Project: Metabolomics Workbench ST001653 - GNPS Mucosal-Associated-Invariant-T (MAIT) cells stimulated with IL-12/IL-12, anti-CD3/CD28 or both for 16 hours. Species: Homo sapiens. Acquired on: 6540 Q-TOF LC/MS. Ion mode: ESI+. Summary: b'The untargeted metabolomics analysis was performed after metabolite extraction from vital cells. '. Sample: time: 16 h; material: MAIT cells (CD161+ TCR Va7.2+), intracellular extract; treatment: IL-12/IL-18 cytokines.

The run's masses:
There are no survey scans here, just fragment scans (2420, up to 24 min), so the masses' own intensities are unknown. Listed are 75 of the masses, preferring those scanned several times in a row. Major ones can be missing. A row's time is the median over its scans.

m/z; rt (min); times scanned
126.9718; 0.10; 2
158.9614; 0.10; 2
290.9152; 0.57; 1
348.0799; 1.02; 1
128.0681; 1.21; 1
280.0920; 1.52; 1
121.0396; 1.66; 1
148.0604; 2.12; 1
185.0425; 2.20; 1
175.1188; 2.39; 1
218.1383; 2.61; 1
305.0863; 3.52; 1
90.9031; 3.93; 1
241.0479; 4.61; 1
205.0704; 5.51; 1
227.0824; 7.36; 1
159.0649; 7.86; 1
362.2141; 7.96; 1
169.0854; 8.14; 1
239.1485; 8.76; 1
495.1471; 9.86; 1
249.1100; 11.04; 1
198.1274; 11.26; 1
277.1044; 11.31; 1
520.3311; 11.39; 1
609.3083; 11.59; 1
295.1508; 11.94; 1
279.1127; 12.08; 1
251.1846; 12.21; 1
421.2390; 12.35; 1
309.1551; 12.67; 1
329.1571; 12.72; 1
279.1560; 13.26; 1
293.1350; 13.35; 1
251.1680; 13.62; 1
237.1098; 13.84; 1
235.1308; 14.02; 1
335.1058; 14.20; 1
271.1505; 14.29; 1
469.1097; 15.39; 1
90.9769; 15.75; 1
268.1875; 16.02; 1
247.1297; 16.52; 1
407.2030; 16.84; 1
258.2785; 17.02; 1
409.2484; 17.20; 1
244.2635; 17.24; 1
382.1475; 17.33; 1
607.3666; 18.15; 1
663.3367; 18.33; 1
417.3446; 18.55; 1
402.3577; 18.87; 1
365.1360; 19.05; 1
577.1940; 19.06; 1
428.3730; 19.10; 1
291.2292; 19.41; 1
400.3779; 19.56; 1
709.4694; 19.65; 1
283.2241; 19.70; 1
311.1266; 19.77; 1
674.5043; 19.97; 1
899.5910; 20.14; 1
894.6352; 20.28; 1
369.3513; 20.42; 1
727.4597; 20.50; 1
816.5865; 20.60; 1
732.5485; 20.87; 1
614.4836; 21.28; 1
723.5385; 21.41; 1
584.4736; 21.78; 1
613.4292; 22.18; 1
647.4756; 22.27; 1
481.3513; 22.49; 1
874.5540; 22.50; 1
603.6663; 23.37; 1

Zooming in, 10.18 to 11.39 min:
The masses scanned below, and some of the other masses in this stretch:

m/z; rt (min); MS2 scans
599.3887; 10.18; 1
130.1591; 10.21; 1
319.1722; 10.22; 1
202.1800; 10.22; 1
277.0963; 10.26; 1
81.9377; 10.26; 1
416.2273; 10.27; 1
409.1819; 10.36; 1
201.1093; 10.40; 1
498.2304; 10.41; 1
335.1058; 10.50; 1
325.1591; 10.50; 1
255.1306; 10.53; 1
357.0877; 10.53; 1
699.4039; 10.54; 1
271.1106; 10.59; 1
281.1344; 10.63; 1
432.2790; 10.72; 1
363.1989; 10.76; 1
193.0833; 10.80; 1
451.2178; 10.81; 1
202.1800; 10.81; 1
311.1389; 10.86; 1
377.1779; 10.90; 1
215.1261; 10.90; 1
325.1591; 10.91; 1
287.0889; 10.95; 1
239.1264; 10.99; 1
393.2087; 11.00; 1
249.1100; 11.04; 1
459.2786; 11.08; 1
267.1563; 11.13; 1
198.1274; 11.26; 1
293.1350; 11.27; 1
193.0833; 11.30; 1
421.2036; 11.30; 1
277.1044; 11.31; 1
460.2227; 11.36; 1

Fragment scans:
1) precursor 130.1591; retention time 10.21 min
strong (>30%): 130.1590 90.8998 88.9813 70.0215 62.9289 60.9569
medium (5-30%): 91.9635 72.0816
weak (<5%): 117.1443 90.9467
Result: Best ion formula, uncertain: C8H20N+. Some main peaks are unassigned, so the spectrum may be mixed.

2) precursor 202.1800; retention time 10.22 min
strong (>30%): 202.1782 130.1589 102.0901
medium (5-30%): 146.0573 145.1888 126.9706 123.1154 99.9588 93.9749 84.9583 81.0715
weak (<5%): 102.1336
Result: The ion is C11H24NO2+.

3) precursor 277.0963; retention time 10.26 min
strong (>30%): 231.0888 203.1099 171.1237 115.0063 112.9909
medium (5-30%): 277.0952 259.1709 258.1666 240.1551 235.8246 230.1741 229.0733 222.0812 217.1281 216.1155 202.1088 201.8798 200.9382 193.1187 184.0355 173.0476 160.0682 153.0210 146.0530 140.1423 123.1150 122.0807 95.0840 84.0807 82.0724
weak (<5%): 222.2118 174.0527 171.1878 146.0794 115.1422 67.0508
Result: No confident formula. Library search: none.

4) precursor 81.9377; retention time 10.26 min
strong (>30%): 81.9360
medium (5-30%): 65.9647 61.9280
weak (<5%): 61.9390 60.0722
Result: Reads as inorganic or metal-containing ion.

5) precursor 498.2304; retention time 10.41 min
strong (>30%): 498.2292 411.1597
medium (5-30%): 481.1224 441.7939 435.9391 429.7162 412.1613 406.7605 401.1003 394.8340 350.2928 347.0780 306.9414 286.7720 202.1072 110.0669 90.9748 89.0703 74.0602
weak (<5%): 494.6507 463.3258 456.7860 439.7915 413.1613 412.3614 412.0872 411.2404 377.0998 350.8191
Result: No confident formula. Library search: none.

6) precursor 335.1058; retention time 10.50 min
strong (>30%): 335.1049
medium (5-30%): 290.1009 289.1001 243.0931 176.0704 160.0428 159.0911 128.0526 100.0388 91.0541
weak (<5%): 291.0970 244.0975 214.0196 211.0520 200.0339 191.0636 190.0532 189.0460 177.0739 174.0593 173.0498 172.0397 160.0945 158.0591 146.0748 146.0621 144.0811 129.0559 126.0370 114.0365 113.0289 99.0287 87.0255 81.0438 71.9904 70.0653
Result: Level 3: C16H18N2O4S | [M+H]+ | Penicillin G or isomer | CC1(C)SC2C(NC(=O)Cc3ccccc3)C(=O)N2C1C(=O)O.
Peaks:
  m/z 335.1049 C16H19N2O4S+ precursor
  m/z 289.1001 C15H17N2O2S+
  m/z 200.0339 C11H6NO3+
  m/z 176.0704 C10H10NO2+
  m/z 174.0593 C7H12NO2S+
  m/z 160.0428 C6H10NO2S+
  m/z 159.0911 C10H11N2+
  m/z 128.0526 C6H10NS+
  m/z 100.0388 C4H6NO2+

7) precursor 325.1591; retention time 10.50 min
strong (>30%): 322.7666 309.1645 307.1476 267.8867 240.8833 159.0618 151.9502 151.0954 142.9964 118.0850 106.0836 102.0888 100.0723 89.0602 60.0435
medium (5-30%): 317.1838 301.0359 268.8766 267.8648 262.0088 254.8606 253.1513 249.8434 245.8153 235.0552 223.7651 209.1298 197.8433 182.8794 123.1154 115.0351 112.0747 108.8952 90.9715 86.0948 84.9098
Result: Losses from the precursor: H2O to 307.1476. No confident formula. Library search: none.

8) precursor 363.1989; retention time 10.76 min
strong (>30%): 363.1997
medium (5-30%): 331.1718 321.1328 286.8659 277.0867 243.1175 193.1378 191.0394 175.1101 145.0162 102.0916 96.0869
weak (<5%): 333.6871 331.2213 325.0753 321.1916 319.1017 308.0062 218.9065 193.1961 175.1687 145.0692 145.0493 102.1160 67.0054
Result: Best ion formula, uncertain: C15H32NaO8+. This ion alone may not settle the call.

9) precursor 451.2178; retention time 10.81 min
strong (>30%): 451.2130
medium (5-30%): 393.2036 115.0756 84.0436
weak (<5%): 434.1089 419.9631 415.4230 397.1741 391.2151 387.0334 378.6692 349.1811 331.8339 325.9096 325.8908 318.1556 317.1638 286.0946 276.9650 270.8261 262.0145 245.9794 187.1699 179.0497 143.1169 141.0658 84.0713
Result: No confident formula. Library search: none.

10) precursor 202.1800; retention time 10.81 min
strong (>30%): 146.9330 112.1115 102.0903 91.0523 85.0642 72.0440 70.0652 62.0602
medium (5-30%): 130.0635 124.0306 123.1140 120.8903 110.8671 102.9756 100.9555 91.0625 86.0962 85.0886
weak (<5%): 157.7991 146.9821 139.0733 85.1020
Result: The ion is C11H24NO2+.
Peaks:
  m/z 112.1115 C7H14N+
  m/z 86.0962 C5H12N+
  m/z 85.0642 C5H9O+
  m/z 72.0440 C3H6NO+
  m/z 70.0652 C4H8N+
  m/z 62.0602 C2H8NO+
Chance of each structure for C11H23NO2 [M+H]+:
  4-Hydroxy-1-(2-hydroxyethyl)-2,2,6,6-tetramethylpiperidine, CC1(C)CC(O)CC(C)(C)N1CCO, p=11%
  none of these, p=89%

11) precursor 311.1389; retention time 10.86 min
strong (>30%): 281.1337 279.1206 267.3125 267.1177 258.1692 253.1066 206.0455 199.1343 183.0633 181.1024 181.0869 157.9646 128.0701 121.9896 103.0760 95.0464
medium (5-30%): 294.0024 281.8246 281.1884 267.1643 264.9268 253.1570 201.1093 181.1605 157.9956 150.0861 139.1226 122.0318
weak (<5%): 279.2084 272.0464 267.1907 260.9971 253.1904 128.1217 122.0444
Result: No confident formula. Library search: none.

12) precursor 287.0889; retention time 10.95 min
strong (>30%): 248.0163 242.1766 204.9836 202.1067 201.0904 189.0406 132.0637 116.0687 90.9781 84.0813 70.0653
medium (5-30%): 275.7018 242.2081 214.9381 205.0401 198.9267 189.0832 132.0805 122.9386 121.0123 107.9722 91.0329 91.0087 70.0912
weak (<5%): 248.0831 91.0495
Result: No confident formula. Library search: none.

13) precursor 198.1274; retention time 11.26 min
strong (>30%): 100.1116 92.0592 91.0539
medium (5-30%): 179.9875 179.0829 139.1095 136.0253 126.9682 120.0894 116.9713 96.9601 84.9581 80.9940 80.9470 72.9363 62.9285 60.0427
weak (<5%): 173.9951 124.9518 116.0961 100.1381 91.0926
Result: Best ion formula, uncertain: C14H16N+. Some main peaks are unassigned, so the spectrum may be mixed.

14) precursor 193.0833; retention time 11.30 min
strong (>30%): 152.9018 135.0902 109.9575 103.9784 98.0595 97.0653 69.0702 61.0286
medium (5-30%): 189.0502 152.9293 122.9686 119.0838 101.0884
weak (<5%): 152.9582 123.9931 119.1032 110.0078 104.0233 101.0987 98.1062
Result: Losses from the precursor: C2H2O3 to 119.0838. No confident formula. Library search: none.

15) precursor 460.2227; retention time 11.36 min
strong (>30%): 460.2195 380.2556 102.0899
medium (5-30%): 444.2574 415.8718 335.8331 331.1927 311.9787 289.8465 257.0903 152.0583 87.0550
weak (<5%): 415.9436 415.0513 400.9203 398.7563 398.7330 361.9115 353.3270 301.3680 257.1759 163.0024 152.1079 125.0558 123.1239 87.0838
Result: Losses from the precursor: HPO3 to 380.2556. No confident formula. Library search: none.

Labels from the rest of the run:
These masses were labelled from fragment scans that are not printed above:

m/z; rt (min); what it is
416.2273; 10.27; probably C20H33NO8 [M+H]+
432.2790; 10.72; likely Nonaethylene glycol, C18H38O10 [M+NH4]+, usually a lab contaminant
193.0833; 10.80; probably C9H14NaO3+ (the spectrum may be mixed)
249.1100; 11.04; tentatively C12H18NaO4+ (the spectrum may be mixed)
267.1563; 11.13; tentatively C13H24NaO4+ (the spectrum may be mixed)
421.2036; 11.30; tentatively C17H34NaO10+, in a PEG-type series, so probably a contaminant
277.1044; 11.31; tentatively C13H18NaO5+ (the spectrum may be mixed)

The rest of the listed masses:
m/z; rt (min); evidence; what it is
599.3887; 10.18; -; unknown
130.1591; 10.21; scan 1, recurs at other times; tentatively C8H20N+ (the spectrum may be mixed) (perhaps background, or a peak's tail)
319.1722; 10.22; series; probably an ethoxylated polymer, in a series with steps of C2H4O
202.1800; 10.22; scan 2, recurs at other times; probably C11H24NO2+ (perhaps background, or a peak's tail)
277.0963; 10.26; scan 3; unknown
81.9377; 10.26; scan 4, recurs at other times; probably an inorganic or metal-containing ion (perhaps background, or a peak's tail)
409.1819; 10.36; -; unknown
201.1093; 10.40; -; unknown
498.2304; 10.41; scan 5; unknown
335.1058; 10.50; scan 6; tentatively Penicillin G or an isomer, C16H18N2O4S [M+H]+
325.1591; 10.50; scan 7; unknown
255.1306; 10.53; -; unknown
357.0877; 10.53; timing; probably [M+Na]+ of the molecule that gives 335.1058 (tentatively Penicillin G or an isomer)
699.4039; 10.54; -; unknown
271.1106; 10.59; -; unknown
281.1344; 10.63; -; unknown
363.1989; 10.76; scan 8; tentatively C15H32NaO8+, in a PEG-type series, so probably a contaminant
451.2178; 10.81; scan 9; unknown
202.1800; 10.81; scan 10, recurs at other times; C11H24NO2+ (perhaps background, or a peak's tail)
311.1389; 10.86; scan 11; unknown
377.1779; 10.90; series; probably an ethoxylated polymer, in a series with steps of C2H4O
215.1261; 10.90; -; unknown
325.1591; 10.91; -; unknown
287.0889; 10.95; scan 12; unknown
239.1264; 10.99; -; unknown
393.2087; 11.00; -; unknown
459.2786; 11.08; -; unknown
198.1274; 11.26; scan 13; tentatively C14H16N+ (the spectrum may be mixed)
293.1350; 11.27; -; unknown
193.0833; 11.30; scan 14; unknown
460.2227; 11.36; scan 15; unknown

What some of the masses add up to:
- At 10.50 min, 2 masses probably come from one molecule, tentatively Penicillin G or an isomer (C16H18N2O4S): 335.1058 [M+H]+ and 357.0877 [M+Na]+.